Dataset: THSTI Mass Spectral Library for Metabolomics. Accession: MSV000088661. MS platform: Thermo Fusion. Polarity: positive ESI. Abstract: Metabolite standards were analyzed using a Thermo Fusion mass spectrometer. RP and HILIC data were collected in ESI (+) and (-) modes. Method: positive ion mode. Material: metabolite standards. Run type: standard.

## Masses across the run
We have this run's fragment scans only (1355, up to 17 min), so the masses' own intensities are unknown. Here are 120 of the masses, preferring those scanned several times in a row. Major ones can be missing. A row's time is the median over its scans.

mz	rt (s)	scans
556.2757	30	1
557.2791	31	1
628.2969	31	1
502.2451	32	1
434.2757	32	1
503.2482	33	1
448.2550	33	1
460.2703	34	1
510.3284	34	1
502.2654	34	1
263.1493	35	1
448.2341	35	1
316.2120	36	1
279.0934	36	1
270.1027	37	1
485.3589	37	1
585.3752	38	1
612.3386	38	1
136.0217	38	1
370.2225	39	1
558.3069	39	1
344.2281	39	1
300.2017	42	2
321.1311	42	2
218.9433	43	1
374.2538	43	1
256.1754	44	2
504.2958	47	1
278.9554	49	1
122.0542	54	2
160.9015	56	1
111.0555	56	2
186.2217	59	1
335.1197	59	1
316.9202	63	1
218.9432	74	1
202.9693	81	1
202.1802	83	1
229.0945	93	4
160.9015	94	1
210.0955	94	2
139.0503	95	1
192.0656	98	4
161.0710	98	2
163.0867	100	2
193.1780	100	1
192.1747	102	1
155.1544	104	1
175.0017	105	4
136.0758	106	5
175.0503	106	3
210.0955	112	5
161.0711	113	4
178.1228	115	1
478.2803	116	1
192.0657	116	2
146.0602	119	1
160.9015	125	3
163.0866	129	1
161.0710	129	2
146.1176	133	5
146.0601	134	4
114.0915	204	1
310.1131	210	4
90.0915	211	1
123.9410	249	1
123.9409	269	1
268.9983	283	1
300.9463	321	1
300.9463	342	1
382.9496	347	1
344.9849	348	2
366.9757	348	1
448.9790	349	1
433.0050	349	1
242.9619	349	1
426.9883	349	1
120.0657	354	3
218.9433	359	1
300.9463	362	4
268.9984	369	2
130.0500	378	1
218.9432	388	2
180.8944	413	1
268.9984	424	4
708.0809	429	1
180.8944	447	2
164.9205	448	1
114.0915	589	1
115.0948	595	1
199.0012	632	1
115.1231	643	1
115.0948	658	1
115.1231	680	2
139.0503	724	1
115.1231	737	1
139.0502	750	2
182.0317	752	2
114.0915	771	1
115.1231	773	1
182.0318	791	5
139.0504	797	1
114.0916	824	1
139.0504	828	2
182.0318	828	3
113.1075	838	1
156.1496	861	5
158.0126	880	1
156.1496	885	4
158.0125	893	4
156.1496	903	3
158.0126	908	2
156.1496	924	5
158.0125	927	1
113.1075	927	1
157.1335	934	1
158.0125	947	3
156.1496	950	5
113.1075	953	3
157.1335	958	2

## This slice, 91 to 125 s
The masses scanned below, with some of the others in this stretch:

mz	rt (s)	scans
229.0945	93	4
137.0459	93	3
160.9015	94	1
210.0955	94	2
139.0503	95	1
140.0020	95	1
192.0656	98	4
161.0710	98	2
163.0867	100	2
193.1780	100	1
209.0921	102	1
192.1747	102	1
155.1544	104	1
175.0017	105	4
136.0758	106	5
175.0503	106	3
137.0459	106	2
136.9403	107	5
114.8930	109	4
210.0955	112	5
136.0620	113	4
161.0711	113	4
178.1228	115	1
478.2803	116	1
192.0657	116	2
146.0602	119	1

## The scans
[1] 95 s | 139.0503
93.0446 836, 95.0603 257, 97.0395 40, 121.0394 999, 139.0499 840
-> Putatively Urocanic acid (C6H6N2O2, [M+H]+): [nH]1cnc(C=CC(=O)O)c1. (Azoles).
Assigned peaks:
93.0446 C5H5N2+ (CH2O2 lost)
95.0603 C5H7N2+ (CO2 lost)
97.0395 C4H5N2O+ (C2H2O lost)
121.0394 C6H5N2O+ (H2O lost)
139.0499 precursor

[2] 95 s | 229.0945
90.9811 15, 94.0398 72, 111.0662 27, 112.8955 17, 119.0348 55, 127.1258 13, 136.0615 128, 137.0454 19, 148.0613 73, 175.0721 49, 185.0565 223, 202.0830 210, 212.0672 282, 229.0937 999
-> Ion C9H9N8+, likely [M+H]+ of C9H8N8; structure open. Estimated probability 0.98. Class: Imidazopyrimidines.
Assigned peaks:
94.0398 C4H4N3+
119.0348 C5H3N4+
136.0615 C5H6N5+ (C4H3N3 lost)
148.0613 C6H6N5+ (C3H3N3 lost)
175.0721 C7H7N6+ (C2H2N2 lost)
185.0565 C8H5N6+ (CH4N2 lost)
202.0830 C8H8N7+ (HCN lost)
212.0672 C9H6N7+ (NH3 lost)
229.0937 precursor

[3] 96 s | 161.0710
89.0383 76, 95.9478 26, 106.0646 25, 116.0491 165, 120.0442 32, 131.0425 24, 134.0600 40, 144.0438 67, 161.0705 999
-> Tentatively 2-amino-1H-quinolin-4-one, Nc1cc(=O)c2ccccc2[nH]1 (C9H8N2O, [M+H]+). Estimated probability 0.67. Class: Quinolines and derivatives.
Candidates for C9H8N2O [M+H]+, with the chance of each:
67% 2-amino-1H-quinolin-4-one, Nc1cc(=O)c2ccccc2[nH]1
6% 4-amino-1H-quinolin-2-one, Nc1cc(=O)[nH]c2ccccc12
3% 2-methylidene-1H-quinazolin-4-one, C=C1NC(=O)c2ccccc2N1
24% other
Assigned peaks:
89.0383 C7H5+ (C2H4N2O lost)
106.0646 C7H8N+ (C2HNO lost)
116.0491 C8H6N+ (CH3NO lost)
120.0442 C7H6NO+ (C2H3N lost)
134.0600 C8H8NO+ (HCN lost)
144.0438 C9H6NO+ (NH3 lost)
161.0705 precursor

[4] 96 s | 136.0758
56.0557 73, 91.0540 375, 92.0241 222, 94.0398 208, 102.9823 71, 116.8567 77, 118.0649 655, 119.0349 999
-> Ion formula C8H10NO+; adduct and structure open. May be an in-source fragment.

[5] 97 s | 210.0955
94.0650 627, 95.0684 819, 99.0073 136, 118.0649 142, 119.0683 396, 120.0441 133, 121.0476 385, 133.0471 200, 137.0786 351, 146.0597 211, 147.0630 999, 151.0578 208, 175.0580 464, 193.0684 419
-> Ion formula C10H13N2O3+; adduct and structure open. What was isolated is the M+1 isotope of that ion.

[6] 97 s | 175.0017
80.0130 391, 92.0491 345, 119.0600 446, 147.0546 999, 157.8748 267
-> Ion formula C5H4KN4O+; adduct and structure open. Another ion of the same compound would help confirm this.

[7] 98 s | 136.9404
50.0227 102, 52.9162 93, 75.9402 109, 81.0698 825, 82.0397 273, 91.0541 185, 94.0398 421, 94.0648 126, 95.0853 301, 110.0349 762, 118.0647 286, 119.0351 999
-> Unassigned.

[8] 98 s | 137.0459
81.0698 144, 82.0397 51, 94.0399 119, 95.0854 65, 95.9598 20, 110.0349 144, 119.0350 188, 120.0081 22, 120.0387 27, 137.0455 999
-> Tentatively Hypoxanthine, Oc1ncnc2nc[nH]c12 (C5H4N4O, [M+H]+). Estimated probability 0.67. Class: Imidazopyrimidines.
Candidates for C5H4N4O [M+H]+, with the chance of each:
67% Hypoxanthine, Oc1ncnc2nc[nH]c12
7% Allopurinol, Oc1ncnc2n[nH]cc12
26% other
Assigned peaks:
82.0397 C3H4N3+ (C2HNO lost)
94.0399 C4H4N3+ (HNCO lost)
110.0349 C4H4N3O+ (HCN lost)
119.0350 C5H3N4+ (H2O lost)
137.0455 precursor

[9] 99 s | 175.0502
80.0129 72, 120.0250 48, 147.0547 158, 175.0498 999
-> Ion C9H7N2O2+, likely [M+H]+ of C9H6N2O2; structure open. Estimated probability 0.98.
Candidates for C9H6N2O2 [M+H]+, with the chance of each:
43% Toluene diisocyanate, Cc1ccc(N=C=O)cc1N=C=O
3% 8-hydroxyquinoxaline-2-carbaldehyde, O=Cc1cnc2cccc(O)c2n1
54% other
Assigned peaks:
80.0129 C4H2NO+ (C5H5NO lost)
147.0547 C8H7N2O+ (CO lost)
175.0498 precursor

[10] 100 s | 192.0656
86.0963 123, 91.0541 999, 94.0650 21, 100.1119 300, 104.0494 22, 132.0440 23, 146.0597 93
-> Ion formula C10H10NO3+; adduct and structure open. Estimated probability 0.98.
Assigned peaks:
91.0541 C7H7+
146.0597 C9H8NO+ (CH2O2 lost)

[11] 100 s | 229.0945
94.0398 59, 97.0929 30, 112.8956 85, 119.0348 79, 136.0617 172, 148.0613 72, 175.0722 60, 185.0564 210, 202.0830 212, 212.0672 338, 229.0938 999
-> Ion C9H9N8+, likely [M+H]+ of C9H8N8; structure open. Estimated probability 0.98. Class: Imidazopyrimidines.
Assigned peaks:
94.0398 C4H4N3+
119.0348 C5H3N4+
136.0617 C5H6N5+ (C4H3N3 lost)
148.0613 C6H6N5+ (C3H3N3 lost)
175.0722 C7H7N6+ (C2H2N2 lost)
185.0564 C8H5N6+ (CH4N2 lost)
202.0830 C8H8N7+ (HCN lost)
212.0672 C9H6N7+ (NH3 lost)
229.0938 precursor

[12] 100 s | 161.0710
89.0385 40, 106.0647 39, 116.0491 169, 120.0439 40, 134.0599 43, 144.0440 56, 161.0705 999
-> Tentatively 2-amino-1H-quinolin-4-one, Nc1cc(=O)c2ccccc2[nH]1 (C9H8N2O, [M+H]+). Estimated probability 0.68. Class: Quinolines and derivatives.
Candidates for C9H8N2O [M+H]+, with the chance of each:
68% 2-amino-1H-quinolin-4-one, Nc1cc(=O)c2ccccc2[nH]1
6% 4-amino-1H-quinolin-2-one, Nc1cc(=O)[nH]c2ccccc12
3% 2-methylidene-1H-quinazolin-4-one, C=C1NC(=O)c2ccccc2N1
23% other
Assigned peaks:
89.0385 C7H5+ (C2H4N2O lost)
106.0647 C7H8N+ (C2HNO lost)
116.0491 C8H6N+ (CH3NO lost)
120.0439 C7H6NO+ (C2H3N lost)
134.0599 C8H8NO+ (HCN lost)
144.0440 C9H6NO+ (NH3 lost)
161.0705 precursor

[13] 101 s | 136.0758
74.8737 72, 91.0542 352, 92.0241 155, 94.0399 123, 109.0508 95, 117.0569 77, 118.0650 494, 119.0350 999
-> Ion formula C8H10NO+; adduct and structure open. May be an in-source fragment.

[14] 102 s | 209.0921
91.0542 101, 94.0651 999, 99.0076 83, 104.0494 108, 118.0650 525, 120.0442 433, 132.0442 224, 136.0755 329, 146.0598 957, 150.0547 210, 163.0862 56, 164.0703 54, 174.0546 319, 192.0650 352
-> [M+H]+, C10H12N2O3, Nc1ccccc1C(=O)CC(N)C(=O)O, Kynurenine [level 2]. Compound class: Organooxygen compounds.
Assigned peaks:
91.0542 C7H7+
94.0651 C6H8N+
99.0076 C4H3O3+
104.0494 C7H6N+
118.0650 C8H8N+ (C2H5NO3 lost)
120.0442 C7H6NO+ (C3H7NO2 lost)
132.0442 C8H6NO+ (C2H7NO2 lost)
136.0755 C8H10NO+ (C2H3NO2 lost)
146.0598 C9H8NO+ (CH5NO2 lost)
150.0547 C8H8NO2+ (C2H5NO lost)
164.0703 C9H10NO2+ (CH3NO lost)
174.0546 C10H8NO2+ (H2O + NH3 lost)
192.0650 C10H10NO3+ (NH3 lost)

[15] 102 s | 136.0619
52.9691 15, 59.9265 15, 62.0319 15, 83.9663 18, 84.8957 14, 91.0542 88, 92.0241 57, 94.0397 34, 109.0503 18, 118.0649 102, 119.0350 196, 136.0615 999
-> Ion formula C5H6N5+; adduct and structure open. Estimated probability 0.98.
Assigned peaks:
92.0241 C4H2N3+ (CH4N2 lost)
94.0397 C4H4N3+ (CH2N2 lost)
109.0503 C4H5N4+ (HCN lost)
119.0350 C5H3N4+ (NH3 lost)
136.0615 precursor

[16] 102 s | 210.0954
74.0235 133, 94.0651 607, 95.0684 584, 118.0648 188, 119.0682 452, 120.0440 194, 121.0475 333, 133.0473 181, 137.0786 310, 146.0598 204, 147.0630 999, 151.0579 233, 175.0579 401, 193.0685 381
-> Ion formula C10H13N2O3+; adduct and structure open. What was isolated is the M+1 isotope of that ion.

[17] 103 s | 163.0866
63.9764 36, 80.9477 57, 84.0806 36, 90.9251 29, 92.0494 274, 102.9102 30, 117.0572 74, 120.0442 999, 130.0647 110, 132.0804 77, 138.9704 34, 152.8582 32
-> Ion C9H11N2O+, likely [M+H]+ of C9H10N2O; structure open. Estimated probability 0.73.
Assigned peaks:
92.0494 C6H6N+ (C3H5NO lost)
120.0442 C7H6NO+ (C2H5N lost)

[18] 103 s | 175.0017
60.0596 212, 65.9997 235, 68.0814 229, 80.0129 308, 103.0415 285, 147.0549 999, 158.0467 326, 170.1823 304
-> Ion formula C5H4KN4O+; adduct and structure open. Another ion of the same compound would help confirm this.

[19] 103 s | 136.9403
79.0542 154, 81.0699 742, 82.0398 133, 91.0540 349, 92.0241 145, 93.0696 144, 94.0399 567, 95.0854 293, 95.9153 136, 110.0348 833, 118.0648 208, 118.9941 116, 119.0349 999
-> No confident match or formula.

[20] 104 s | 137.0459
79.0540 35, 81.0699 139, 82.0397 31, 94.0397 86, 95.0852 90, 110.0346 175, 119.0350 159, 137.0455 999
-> Tentatively Hypoxanthine, Oc1ncnc2nc[nH]c12 (C5H4N4O, [M+H]+). Estimated probability 0.68. Class: Imidazopyrimidines.
Candidates for C5H4N4O [M+H]+, with the chance of each:
68% Hypoxanthine, Oc1ncnc2nc[nH]c12
7% Allopurinol, Oc1ncnc2n[nH]cc12
25% other
Assigned peaks:
82.0397 C3H4N3+ (C2HNO lost)
94.0397 C4H4N3+ (HNCO lost)
110.0346 C4H4N3O+ (HCN lost)
119.0350 C5H3N4+ (H2O lost)
137.0455 precursor

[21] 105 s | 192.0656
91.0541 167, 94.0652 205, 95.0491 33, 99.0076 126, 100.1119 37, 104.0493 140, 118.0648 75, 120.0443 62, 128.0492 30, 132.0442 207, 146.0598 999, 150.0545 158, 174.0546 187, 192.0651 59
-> Ion formula C10H10NO3+; adduct and structure open. Estimated probability 1.00.
Assigned peaks:
91.0541 C7H7+
94.0652 C6H8N+ (C4H2O3 lost)
99.0076 C4H3O3+ (C6H7N lost)
104.0493 C7H6N+ (C3H4O3 lost)
118.0648 C8H8N+ (C2H2O3 lost)
120.0443 C7H6NO+ (C3H4O2 lost)
132.0442 C8H6NO+ (C2H4O2 lost)
146.0598 C9H8NO+ (CH2O2 lost)
150.0545 C8H8NO2+ (C2H2O lost)
174.0546 C10H8NO2+ (H2O lost)
192.0651 precursor

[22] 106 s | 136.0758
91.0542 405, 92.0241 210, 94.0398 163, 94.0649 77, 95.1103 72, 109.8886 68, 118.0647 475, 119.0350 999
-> Ion formula C8H10NO+; adduct and structure open. May be an in-source fragment.

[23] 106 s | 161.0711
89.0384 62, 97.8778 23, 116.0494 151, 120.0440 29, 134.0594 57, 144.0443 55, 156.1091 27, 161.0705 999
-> Tentatively 2-amino-1H-quinolin-4-one, Nc1cc(=O)c2ccccc2[nH]1 (C9H8N2O, [M+H]+). Estimated probability 0.67. Class: Quinolines and derivatives.
Candidates for C9H8N2O [M+H]+, with the chance of each:
67% 2-amino-1H-quinolin-4-one, Nc1cc(=O)c2ccccc2[nH]1
6% 4-amino-1H-quinolin-2-one, Nc1cc(=O)[nH]c2ccccc12
3% 2-methylidene-1H-quinazolin-4-one, C=C1NC(=O)c2ccccc2N1
24% other
Assigned peaks:
89.0384 C7H5+ (C2H4N2O lost)
116.0494 C8H6N+ (CH3NO lost)
120.0440 C7H6NO+ (C2H3N lost)
134.0594 C8H8NO+ (HCN lost)
144.0443 C9H6NO+ (NH3 lost)
161.0705 precursor

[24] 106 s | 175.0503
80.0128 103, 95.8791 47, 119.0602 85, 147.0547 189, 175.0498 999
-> Ion formula C9H7N2O2+; adduct and structure open. Estimated probability 1.00.
Candidates for C9H6N2O2 [M+H]+, with the chance of each:
31% Toluene diisocyanate, Cc1ccc(N=C=O)cc1N=C=O
6% 1-pyridin-4-ylpyrrole-2,5-dione, O=C1C=CC(=O)N1c1ccncc1
5% 6-methylquinoxaline-5,8-dione, CC1=CC(=O)c2nccnc2C1=O
58% other
Assigned peaks:
80.0128 C4H2NO+ (C5H5NO lost)
119.0602 C7H7N2+ (C2O2 lost)
147.0547 C8H7N2O+ (CO lost)
175.0498 precursor

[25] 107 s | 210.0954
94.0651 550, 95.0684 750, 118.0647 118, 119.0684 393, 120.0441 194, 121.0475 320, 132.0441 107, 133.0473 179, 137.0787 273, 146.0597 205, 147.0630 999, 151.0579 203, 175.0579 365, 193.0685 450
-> Ion formula C10H13N2O3+; adduct and structure open. What was isolated is the M+1 isotope of that ion.

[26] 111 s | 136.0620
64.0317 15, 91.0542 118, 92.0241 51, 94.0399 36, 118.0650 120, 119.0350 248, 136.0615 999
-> Ion formula C5H6N5+; adduct and structure open. Estimated probability 0.98.
Assigned peaks:
92.0241 C4H2N3+ (CH4N2 lost)
94.0399 C4H4N3+ (CH2N2 lost)
119.0350 C5H3N4+ (NH3 lost)
136.0615 precursor

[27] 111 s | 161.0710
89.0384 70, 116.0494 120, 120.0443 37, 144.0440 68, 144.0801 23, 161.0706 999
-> Ion formula C9H9N2O+; adduct and structure open. Estimated probability 1.00. Class: Quinolines and derivatives.
Assigned peaks:
89.0384 C7H5+ (C2H4N2O lost)
116.0494 C8H6N+ (CH3NO lost)
120.0443 C7H6NO+ (C2H3N lost)
144.0440 C9H6NO+ (NH3 lost)
161.0706 precursor

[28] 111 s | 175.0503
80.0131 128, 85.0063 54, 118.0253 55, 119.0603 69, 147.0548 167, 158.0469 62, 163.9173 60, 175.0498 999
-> Ion formula C9H7N2O2+; adduct and structure open. Estimated probability 1.00.
Candidates for C9H6N2O2 [M+H]+, with the chance of each:
31% Toluene diisocyanate, Cc1ccc(N=C=O)cc1N=C=O
6% 1-pyridin-4-ylpyrrole-2,5-dione, O=C1C=CC(=O)N1c1ccncc1
5% 6-methylquinoxaline-5,8-dione, CC1=CC(=O)c2nccnc2C1=O
58% other
Assigned peaks:
80.0131 C4H2NO+ (C5H5NO lost)
119.0603 C7H7N2+ (C2O2 lost)
147.0548 C8H7N2O+ (CO lost)
158.0469 C9H6N2O+•
175.0498 precursor

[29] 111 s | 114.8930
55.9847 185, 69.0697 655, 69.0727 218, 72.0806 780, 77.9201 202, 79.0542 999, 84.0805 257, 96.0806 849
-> Unknown.

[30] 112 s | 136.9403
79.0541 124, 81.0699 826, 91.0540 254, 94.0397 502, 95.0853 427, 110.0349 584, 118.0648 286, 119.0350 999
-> Not annotated.

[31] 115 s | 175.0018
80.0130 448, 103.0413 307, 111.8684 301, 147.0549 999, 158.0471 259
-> Ion formula C5H4KN4O+; adduct and structure open. Another ion of the same compound would help confirm this.

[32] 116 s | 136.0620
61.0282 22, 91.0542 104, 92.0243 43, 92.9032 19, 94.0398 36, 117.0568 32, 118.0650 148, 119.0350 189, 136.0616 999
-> Ion formula C5H6N5+; adduct and structure open.

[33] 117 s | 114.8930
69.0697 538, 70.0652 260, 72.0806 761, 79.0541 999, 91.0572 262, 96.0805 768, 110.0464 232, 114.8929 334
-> Unassigned.

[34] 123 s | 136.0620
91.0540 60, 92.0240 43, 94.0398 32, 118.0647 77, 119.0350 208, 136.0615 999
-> Ion formula C5H6N5+; adduct and structure open. Estimated probability 1.00. Class: Imidazopyrimidines.
Assigned peaks:
92.0240 C4H2N3+ (CH4N2 lost)
94.0398 C4H4N3+ (CH2N2 lost)
119.0350 C5H3N4+ (NH3 lost)
136.0615 precursor

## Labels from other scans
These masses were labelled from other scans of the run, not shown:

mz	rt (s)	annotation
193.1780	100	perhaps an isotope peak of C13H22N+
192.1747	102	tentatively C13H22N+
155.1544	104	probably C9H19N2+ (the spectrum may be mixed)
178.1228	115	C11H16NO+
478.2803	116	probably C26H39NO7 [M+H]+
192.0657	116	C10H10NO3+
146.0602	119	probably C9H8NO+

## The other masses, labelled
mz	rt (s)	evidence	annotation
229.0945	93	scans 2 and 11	probably C9H8N8 [M+H]+
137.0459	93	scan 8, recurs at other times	tentatively Hypoxanthine, C5H4N4O [M+H]+ (perhaps background, or a peak's tail)
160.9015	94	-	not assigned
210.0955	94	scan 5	perhaps an isotope peak of C10H13N2O3+
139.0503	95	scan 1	putatively Urocanic acid, C6H6N2O2 [M+H]+
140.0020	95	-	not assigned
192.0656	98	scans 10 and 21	C10H10NO3+
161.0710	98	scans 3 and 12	tentatively 2-amino-1H-quinolin-4-one, C9H8N2O [M+H]+
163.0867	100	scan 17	probably C9H10N2O [M+H]+
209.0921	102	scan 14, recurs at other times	putatively Kynurenine, C10H12N2O3 [M+H]+ (perhaps background, or a peak's tail)
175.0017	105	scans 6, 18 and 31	probably C5H4KN4O+
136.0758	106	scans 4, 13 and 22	probably C8H10NO+
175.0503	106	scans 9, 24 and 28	probably C9H6N2O2 [M+H]+
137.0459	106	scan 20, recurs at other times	tentatively Hypoxanthine, C5H4N4O [M+H]+ (perhaps background, or a peak's tail)
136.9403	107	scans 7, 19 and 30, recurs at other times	not assigned (perhaps background, or a peak's tail)
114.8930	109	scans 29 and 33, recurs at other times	not assigned (perhaps background, or a peak's tail)
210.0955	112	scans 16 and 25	perhaps an isotope peak of C10H13N2O3+
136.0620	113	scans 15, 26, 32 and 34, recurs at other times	C5H6N5+ (perhaps background, or a peak's tail)
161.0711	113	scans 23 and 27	tentatively 2-amino-1H-quinolin-4-one, C9H8N2O [M+H]+